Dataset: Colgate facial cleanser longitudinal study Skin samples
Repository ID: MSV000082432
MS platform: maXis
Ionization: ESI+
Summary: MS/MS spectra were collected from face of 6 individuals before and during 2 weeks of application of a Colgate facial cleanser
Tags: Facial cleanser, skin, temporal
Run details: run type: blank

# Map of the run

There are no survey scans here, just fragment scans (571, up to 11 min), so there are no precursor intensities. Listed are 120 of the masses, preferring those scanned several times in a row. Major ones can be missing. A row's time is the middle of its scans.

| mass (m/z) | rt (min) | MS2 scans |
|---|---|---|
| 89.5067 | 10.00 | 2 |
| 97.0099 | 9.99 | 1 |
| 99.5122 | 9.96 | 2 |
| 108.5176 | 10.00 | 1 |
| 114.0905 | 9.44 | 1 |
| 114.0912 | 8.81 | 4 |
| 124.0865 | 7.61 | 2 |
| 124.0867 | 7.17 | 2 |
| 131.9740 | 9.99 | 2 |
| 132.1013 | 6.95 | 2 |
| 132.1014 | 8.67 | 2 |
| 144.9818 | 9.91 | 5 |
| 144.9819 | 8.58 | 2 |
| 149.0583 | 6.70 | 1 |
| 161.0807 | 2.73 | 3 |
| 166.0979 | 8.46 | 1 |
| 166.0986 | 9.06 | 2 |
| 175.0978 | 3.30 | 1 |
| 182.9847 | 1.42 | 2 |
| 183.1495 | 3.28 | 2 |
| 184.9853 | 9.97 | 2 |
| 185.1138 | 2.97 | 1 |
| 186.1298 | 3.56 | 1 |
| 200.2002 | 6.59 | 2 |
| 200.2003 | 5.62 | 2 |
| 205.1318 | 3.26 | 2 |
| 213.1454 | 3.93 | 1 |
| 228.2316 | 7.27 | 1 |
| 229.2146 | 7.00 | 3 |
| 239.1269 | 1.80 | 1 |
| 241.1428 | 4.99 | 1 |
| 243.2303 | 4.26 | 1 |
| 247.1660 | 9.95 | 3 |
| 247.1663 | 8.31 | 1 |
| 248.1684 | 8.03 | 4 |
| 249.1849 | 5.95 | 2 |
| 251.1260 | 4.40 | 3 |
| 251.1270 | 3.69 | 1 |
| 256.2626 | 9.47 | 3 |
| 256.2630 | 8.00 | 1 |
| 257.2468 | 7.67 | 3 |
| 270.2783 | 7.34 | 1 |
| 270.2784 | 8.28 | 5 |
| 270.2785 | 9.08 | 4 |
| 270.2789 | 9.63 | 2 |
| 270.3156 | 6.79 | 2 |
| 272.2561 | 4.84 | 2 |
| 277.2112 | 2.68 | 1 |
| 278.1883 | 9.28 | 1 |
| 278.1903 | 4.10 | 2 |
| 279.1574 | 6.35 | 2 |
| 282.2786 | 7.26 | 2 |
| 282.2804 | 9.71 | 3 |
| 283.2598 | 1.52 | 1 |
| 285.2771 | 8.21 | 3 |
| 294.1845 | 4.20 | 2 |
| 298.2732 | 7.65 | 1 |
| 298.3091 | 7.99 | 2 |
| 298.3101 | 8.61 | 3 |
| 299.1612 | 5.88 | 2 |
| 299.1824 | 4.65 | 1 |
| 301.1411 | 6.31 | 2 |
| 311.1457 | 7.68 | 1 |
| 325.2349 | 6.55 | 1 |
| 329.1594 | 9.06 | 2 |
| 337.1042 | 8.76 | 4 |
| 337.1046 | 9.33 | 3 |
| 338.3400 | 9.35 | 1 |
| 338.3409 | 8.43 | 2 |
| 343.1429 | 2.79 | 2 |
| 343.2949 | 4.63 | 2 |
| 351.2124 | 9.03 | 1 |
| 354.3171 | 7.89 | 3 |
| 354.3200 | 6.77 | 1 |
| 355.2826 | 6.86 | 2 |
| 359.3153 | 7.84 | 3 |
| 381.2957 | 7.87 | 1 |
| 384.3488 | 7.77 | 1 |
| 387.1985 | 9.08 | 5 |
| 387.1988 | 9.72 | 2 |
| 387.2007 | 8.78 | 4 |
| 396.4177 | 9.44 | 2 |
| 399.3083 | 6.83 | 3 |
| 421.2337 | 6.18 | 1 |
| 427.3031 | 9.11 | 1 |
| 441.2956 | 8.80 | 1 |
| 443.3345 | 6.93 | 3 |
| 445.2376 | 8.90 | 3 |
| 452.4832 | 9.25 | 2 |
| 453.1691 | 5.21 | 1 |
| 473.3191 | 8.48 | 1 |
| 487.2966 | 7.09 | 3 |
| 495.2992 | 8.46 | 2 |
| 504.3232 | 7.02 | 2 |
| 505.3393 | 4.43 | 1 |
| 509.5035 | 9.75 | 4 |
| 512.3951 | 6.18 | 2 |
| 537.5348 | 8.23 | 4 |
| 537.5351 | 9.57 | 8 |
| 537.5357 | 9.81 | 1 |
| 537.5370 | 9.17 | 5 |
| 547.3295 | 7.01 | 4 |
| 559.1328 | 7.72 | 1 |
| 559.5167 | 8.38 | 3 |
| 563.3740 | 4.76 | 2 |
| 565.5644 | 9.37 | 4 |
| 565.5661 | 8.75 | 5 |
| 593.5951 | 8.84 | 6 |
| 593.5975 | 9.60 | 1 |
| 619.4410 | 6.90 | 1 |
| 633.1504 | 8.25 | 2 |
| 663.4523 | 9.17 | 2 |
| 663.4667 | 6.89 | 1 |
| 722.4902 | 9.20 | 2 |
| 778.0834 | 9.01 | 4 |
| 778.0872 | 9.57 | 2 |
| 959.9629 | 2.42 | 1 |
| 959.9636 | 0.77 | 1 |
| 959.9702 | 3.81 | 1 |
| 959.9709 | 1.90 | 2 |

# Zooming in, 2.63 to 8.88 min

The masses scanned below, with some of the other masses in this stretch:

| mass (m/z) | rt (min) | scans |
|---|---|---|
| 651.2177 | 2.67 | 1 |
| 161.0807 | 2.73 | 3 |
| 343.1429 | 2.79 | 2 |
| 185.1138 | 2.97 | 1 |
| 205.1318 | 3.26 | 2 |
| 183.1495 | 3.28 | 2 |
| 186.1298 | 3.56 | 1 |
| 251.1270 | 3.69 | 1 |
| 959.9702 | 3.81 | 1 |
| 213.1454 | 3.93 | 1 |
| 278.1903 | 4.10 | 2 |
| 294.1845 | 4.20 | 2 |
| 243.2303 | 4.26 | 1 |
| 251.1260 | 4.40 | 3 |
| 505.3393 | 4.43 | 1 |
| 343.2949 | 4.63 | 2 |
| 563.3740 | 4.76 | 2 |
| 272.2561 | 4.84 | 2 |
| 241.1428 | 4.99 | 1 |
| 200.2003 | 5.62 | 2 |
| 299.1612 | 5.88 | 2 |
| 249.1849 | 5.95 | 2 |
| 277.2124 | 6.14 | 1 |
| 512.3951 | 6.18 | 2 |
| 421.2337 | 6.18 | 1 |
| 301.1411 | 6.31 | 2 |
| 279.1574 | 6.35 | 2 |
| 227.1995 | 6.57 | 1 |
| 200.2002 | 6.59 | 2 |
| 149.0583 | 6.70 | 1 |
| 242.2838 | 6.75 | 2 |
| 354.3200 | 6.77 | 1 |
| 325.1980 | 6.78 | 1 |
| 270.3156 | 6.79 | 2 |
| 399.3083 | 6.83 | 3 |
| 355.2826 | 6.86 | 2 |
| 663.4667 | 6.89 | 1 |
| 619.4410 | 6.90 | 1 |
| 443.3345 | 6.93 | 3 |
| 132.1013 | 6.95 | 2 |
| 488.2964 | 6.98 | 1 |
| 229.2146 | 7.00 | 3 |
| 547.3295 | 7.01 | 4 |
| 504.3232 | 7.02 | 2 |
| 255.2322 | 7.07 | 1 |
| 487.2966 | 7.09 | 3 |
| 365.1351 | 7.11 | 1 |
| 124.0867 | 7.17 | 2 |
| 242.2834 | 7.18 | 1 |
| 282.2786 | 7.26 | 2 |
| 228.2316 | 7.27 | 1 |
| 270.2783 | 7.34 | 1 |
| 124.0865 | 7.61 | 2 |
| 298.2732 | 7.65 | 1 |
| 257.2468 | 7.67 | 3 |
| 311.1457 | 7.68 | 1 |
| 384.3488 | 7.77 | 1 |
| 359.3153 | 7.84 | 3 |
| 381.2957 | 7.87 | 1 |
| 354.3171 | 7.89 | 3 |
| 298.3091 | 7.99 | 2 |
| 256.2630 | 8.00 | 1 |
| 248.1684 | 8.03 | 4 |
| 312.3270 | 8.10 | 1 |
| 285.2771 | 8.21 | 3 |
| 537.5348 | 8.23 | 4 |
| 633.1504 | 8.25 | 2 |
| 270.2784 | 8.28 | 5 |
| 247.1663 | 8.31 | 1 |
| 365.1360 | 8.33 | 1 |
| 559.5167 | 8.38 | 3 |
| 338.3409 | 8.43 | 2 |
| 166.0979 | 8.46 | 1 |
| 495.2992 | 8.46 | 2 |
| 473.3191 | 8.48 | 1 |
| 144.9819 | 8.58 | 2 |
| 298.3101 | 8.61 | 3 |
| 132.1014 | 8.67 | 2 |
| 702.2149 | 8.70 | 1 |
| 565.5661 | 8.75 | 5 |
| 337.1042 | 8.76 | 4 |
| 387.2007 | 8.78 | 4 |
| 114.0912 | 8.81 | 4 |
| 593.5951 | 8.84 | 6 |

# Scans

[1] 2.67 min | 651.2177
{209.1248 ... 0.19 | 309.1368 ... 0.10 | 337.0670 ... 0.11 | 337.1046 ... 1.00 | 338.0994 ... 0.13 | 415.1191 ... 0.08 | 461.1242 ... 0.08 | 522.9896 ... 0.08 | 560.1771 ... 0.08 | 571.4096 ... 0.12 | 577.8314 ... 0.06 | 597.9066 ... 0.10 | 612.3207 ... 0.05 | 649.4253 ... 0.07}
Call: [2M+Na]+ of C18H18O5; best candidate, uncertain: Diethylene glycol dibenzoate, O=C(OCCOCCOC(=O)c1ccccc1)c1ccccc1. Another ion of the same compound would help confirm this.
Peaks: 461.1242 C26H21O8+; 415.1191 C25H19O6+

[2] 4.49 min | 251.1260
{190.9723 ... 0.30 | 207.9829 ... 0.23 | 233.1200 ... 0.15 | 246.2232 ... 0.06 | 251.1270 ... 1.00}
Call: The ion is C12H20NaO4+. Another ion of the same compound would help confirm this.

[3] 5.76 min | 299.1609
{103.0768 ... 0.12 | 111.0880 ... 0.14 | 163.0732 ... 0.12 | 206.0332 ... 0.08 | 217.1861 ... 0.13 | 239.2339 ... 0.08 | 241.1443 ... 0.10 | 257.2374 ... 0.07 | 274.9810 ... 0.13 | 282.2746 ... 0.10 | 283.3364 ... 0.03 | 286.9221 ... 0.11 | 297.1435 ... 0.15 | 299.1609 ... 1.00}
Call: Ion formula probably C17H24NaO3+. Another ion of the same compound would help confirm this.

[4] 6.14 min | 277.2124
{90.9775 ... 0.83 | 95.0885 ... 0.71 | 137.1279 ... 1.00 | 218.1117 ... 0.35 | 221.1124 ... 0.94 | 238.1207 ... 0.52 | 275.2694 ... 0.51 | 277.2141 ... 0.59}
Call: Ion formula probably C16H30NaO2+. Another ion of the same compound would help confirm this. Some main peaks are unassigned, so the spectrum may be mixed.

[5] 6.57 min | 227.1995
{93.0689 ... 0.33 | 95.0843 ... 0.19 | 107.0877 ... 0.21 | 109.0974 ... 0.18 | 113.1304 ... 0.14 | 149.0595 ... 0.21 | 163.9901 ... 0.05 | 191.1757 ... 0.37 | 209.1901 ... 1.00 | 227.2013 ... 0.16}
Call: Ion C14H27O2+, likely [M+H]+ of C14H26O2; structure open.
Peaks: 227.2013 C14H27O2+ precursor; 209.1901 C14H25O+; 95.0843 C7H11+; 93.0689 C7H9+
Ranked candidates for C14H26O2 [M+H]+: 5-(5-methylnonyl)oxolan-2-one, CCCCC(C)CCCCC1CCC(=O)O1: 20%; 3,5-dipentyloxolan-2-one, CCCCCC1CC(CCCCC)C(=O)O1: 8%; other: 72%

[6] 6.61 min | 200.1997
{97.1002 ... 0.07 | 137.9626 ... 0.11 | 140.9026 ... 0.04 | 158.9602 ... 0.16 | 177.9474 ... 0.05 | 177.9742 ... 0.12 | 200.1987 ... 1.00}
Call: Ion formula probably C12H26NO+. A better scan would help confirm this.

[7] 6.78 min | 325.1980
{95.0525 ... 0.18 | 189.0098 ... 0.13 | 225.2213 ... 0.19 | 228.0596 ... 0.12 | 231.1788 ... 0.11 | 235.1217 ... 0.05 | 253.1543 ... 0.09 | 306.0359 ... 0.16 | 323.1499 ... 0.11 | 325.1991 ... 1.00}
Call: The ion is C16H30NaO5+. Another ion of the same compound would help confirm this.

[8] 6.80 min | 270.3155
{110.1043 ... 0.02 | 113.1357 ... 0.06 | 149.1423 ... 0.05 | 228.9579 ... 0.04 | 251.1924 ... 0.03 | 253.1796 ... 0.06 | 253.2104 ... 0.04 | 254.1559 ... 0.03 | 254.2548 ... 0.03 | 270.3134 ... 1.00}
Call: Ion formula probably C18H40N+.

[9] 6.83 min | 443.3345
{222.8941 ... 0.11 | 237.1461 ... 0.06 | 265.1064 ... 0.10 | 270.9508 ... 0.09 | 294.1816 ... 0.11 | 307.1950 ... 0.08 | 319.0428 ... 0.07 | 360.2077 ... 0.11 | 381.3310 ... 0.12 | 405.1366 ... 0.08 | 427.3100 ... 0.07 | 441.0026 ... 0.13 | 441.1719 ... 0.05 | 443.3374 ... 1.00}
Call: Ion formula probably C23H48NaO6+. Another ion of the same compound would help confirm this.

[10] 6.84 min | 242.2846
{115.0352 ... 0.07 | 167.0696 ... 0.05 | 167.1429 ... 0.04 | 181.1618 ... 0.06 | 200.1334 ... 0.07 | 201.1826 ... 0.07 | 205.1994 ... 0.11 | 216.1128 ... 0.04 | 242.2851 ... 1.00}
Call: Ion formula probably C16H36N+.

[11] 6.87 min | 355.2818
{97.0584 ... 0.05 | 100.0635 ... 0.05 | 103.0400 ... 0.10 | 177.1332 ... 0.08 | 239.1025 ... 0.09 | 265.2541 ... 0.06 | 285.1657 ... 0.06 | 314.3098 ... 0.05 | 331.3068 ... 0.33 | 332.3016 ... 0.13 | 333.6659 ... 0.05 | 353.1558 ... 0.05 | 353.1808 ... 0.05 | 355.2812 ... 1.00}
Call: The ion is C21H39O4+. A better scan would help confirm this.

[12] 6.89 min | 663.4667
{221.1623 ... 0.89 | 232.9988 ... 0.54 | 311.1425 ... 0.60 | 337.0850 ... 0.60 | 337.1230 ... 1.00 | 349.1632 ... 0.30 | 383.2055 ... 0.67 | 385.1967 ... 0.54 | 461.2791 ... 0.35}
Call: Ion formula probably C33H68NaO11+. Another ion of the same compound would help confirm this.

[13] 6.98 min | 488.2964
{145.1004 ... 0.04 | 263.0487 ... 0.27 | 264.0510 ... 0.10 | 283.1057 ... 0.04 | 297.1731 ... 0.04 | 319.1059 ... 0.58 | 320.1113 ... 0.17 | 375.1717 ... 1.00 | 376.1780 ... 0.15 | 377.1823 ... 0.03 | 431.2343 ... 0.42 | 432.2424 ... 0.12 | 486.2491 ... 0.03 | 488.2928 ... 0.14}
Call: Ion formula probably C29H44O4P+. The selected precursor is its M+1 isotope peak.

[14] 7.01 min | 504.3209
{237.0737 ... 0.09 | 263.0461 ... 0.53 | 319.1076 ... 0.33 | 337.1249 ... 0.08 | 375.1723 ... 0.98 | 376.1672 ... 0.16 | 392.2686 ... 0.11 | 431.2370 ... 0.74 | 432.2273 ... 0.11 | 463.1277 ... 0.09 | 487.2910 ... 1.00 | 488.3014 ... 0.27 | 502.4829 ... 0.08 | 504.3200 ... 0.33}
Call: Ion formula probably C29H47NO4P+.
Peaks: 504.3200 C29H47NO4P+ precursor; 432.2273 C24H35NO4P+; 431.2370 C25H36O4P+; 376.1672 C20H27NO4P+; 375.1723 C21H28O4P+; 319.1076 C17H20O4P+; 263.0461 C13H12O4P+
Ranked candidates for C29H43O4P [M+NH4]+: CC(C)(C)c1cc2c(c(C(C)(C)C)c1)OP(=O)(O)Oc1c(cc(C(C)(C)C)cc1C(C)(C)C)C2: 47%; other: 53%

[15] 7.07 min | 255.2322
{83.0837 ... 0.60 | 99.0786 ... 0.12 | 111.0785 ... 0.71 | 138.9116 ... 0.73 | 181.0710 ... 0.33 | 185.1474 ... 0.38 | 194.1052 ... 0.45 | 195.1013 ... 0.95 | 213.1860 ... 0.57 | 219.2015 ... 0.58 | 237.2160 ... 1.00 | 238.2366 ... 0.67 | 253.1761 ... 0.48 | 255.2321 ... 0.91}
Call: The ion is C16H31O2+. A better scan would help confirm this. Some main peaks are unassigned, so the spectrum may be mixed.

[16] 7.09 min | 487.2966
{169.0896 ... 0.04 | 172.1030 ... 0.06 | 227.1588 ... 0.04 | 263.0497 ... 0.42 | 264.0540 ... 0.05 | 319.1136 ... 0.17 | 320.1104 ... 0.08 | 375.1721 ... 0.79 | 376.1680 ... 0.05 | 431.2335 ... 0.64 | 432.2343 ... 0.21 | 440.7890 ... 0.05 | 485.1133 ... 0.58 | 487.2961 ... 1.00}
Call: Ion formula probably C29H44O4P+. A better scan would help confirm this.

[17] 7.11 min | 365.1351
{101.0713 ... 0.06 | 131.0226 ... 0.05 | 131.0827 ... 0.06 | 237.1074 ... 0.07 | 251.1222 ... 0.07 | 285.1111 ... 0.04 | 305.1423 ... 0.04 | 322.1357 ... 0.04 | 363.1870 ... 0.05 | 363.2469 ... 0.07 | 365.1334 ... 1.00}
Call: Ion formula probably C20H22NaO5+. Another ion of the same compound would help confirm this.

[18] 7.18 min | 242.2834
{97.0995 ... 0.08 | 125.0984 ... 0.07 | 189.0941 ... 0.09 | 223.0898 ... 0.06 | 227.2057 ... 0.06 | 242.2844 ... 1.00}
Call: Ion formula probably C16H36N+.

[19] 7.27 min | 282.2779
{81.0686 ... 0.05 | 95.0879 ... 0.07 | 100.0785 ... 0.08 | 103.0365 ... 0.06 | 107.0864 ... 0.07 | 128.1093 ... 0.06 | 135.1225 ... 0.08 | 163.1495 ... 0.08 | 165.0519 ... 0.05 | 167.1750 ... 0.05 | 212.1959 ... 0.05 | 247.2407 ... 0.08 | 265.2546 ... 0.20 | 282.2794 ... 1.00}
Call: The ion is C18H36NO+.

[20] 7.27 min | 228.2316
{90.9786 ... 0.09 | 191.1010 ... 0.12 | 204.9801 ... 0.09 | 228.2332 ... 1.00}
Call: Ion formula probably C14H30NO+.

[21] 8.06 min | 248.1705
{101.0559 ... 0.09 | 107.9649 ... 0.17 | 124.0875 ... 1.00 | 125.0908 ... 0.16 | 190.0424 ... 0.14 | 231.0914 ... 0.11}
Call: Ion C12H19N6+, likely [M+H]+ of C12H18N6; structure open. The selected precursor is its M+1 isotope peak.

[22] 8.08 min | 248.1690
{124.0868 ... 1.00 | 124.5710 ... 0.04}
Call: Ion formula probably C12H19N6+. The selected precursor is its M+1 isotope peak.

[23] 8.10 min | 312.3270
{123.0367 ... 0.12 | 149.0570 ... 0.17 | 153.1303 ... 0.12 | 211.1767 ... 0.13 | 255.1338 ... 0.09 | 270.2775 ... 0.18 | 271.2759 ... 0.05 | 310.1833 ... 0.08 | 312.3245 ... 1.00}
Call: Ion formula probably C20H42NO+. A better scan would help confirm this.

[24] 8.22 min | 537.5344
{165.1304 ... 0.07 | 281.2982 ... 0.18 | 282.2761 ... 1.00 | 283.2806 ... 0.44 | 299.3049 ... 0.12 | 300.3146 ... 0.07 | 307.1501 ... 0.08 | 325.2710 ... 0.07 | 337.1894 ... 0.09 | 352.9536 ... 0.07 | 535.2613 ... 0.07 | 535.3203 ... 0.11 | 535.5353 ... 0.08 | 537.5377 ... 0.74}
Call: The ion is C34H69N2O2+. A better scan would help confirm this. Some main peaks are unassigned, so the spectrum may be mixed.

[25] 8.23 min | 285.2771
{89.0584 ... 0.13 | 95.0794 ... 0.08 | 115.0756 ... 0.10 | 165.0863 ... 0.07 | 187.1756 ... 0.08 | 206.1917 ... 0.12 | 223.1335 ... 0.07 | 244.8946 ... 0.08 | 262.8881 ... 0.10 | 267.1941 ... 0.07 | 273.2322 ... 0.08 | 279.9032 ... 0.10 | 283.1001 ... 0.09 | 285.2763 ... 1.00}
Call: The ion is C18H37O2+. A better scan would help confirm this.

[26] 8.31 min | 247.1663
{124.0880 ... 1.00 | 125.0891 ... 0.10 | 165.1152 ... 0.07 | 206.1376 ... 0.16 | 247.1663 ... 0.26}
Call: The ion is C12H19N6+. A better scan would help confirm this.
Peaks: 247.1663 C12H19N6+ precursor; 124.0880 C6H10N3+

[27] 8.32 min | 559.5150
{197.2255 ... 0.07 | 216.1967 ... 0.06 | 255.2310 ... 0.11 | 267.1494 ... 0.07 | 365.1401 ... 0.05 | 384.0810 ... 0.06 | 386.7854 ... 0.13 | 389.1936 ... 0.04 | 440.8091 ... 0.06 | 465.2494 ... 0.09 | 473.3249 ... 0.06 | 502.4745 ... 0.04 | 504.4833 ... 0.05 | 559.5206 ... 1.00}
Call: Ion formula probably C34H68N2NaO2+. Another ion of the same compound would help confirm this.

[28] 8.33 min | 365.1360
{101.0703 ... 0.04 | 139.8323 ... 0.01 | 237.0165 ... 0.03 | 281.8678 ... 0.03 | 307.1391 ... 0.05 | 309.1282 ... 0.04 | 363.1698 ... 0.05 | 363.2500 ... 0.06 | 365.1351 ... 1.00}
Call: Ion formula probably C20H22NaO5+. A better scan would help confirm this.

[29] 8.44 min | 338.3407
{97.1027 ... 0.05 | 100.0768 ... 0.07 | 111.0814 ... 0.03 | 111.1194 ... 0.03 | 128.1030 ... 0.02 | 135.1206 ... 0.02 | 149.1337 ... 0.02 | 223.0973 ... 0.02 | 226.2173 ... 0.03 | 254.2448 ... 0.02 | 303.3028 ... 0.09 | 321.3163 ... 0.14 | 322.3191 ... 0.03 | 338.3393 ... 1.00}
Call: Probably FA 22:1 amide, C22H43NO, as [M+H]+.
Peaks: 338.3393 C22H44NO+ precursor; 321.3163 C22H41O+; 303.3028 C22H39+; 226.2173 C14H28NO+; 111.0814 C7H11O+; 100.0768 C5H10NO+

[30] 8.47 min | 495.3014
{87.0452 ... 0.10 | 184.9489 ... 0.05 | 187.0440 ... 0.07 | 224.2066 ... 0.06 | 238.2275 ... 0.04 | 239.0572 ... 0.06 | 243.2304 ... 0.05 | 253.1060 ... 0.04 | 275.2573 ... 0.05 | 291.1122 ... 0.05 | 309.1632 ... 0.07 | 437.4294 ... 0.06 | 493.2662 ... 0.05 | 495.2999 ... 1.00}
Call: Ion formula probably C29H45NaO3P+. Another ion of the same compound would help confirm this.

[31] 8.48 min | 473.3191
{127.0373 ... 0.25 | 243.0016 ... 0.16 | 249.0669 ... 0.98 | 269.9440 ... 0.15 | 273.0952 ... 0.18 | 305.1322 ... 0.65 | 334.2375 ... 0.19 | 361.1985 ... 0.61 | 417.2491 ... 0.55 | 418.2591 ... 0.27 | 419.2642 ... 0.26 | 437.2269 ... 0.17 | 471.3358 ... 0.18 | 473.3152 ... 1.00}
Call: The ion is C29H46O3P+. A better scan would help confirm this.

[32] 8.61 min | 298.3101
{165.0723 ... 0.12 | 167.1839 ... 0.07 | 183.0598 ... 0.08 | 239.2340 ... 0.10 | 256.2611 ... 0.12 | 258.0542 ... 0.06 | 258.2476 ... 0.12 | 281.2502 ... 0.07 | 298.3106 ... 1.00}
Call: Ion C19H40NO+, likely [M+H]+ of C19H39NO; structure open.

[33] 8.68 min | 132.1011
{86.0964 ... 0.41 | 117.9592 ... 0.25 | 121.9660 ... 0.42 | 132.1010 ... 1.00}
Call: The ion is C6H14NO2+. A better scan would help confirm this.

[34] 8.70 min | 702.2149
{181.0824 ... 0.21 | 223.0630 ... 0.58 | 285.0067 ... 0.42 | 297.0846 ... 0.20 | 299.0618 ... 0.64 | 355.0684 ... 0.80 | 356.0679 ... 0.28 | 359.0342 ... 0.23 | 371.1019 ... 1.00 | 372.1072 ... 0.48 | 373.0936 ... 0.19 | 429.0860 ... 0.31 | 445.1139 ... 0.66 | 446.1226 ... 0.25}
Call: Reads as siloxane background ion. A better scan would help confirm this.

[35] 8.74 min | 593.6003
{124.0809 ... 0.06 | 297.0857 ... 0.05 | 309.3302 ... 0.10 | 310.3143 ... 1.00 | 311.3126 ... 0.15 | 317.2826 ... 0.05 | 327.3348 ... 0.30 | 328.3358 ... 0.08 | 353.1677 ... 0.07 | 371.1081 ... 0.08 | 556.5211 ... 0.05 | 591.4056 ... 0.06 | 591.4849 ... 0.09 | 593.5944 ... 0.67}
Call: Ion formula probably C38H77N2O2+. A better scan would help confirm this. Some main peaks are unassigned, so the spectrum may be mixed.

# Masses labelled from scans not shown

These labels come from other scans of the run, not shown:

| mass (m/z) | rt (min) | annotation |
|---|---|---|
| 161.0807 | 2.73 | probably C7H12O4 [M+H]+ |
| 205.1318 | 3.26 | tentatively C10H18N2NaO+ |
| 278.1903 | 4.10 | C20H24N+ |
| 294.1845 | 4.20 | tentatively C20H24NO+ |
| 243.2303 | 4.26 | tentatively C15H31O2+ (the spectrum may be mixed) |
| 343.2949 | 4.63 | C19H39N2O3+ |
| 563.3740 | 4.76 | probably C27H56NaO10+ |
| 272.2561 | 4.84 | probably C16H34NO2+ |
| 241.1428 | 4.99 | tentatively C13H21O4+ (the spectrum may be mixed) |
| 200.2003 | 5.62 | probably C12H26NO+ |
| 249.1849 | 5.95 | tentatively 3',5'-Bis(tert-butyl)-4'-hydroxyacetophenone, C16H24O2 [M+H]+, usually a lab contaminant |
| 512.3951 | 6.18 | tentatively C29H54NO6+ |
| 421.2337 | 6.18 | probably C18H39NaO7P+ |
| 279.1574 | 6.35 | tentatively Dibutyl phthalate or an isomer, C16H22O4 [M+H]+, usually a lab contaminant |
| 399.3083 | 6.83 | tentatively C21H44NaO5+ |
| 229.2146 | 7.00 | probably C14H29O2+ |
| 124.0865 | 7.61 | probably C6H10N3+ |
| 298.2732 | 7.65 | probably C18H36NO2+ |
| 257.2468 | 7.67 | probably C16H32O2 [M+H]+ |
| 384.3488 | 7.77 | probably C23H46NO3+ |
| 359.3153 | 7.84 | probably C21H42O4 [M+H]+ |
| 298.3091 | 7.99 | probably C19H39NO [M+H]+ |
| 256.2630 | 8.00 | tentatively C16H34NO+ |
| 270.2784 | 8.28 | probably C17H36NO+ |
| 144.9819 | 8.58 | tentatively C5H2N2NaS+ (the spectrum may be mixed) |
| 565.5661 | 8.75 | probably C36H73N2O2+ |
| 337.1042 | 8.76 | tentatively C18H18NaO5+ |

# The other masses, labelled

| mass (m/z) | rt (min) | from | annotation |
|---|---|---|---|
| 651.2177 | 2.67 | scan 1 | tentatively Diethylene glycol dibenzoate, C18H18O5 [2M+Na]+, usually a lab contaminant |
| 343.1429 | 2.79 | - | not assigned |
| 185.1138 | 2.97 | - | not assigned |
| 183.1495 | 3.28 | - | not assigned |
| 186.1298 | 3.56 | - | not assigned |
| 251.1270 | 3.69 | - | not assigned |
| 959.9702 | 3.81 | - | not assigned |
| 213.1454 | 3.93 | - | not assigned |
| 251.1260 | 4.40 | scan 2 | probably C12H20NaO4+ |
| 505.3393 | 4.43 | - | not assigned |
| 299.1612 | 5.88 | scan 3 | tentatively C17H24NaO3+ |
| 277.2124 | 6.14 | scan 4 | tentatively C16H30NaO2+ (the spectrum may be mixed) |
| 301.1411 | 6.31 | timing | probably [M+Na]+ of the molecule that gives 279.1574 (tentatively Dibutyl phthalate or an isomer), usually a lab contaminant |
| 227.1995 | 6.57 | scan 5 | probably C14H26O2 [M+H]+ |
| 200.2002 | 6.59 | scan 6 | tentatively C12H26NO+ |
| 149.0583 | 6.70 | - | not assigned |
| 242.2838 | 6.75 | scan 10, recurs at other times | tentatively C16H36N+ (perhaps background, or a peak's tail) |
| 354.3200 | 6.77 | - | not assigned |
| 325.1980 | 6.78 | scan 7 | probably C16H30NaO5+ |
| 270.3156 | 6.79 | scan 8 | tentatively C18H40N+ |
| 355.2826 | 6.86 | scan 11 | probably C21H39O4+ |
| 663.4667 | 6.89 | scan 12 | tentatively C33H68NaO11+ |
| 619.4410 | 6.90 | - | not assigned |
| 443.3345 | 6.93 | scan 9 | tentatively C23H48NaO6+ |
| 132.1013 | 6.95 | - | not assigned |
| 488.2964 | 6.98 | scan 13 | perhaps an isotope peak of C29H44O4P+ |
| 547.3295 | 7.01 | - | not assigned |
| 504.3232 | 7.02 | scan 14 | tentatively C29H47NO4P+ |
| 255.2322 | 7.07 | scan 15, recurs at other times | probably C16H31O2+ (the spectrum may be mixed) (perhaps background, or a peak's tail) |
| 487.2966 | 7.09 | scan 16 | tentatively C29H44O4P+ |
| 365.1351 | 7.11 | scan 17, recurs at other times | tentatively C20H22NaO5+ (perhaps background, or a peak's tail) |
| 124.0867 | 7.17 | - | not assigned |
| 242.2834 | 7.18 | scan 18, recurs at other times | tentatively C16H36N+ (perhaps background, or a peak's tail) |
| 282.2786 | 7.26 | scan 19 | probably C18H36NO+ |
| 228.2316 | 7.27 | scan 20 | tentatively C14H30NO+ |
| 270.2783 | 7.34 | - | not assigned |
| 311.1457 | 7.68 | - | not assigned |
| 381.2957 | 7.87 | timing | probably [M+Na]+ of the molecule that gives 359.3153 (C21H42O4) |
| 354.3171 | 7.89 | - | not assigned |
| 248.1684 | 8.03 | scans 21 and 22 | perhaps an isotope peak of C12H19N6+ |
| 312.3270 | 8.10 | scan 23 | tentatively C20H42NO+ |
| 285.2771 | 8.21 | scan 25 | probably C18H37O2+ |
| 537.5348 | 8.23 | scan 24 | probably C34H69N2O2+ (the spectrum may be mixed) |
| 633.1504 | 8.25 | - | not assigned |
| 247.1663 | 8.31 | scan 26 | probably C12H19N6+ |
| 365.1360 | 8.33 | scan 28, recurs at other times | tentatively C20H22NaO5+ (perhaps background, or a peak's tail) |
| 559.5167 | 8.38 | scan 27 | tentatively C34H68N2NaO2+ |
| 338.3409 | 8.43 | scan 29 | likely FA 22:1 amide, C22H43NO [M+H]+, usually a lab contaminant |
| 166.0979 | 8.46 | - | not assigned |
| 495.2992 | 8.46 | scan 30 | tentatively C29H45NaO3P+ |
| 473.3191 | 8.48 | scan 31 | probably C29H46O3P+ |
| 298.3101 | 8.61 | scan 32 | probably C19H39NO [M+H]+ |
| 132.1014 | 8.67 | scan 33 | probably C6H14NO2+ |
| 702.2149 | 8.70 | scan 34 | probably a siloxane background ion |
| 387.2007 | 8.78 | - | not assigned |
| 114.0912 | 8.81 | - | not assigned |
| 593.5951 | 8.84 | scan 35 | tentatively C38H77N2O2+ (the spectrum may be mixed) |

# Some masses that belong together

- At 6.35 min, 2 masses probably come from one molecule, tentatively Dibutyl phthalate or an isomer (C16H22O4), usually a lab contaminant: 279.1574 [M+H]+ and 301.1411 [M+Na]+.
- At 7.84 min, 2 masses probably come from one molecule, C21H42O4: 359.3153 [M+H]+ and 381.2957 [M+Na]+.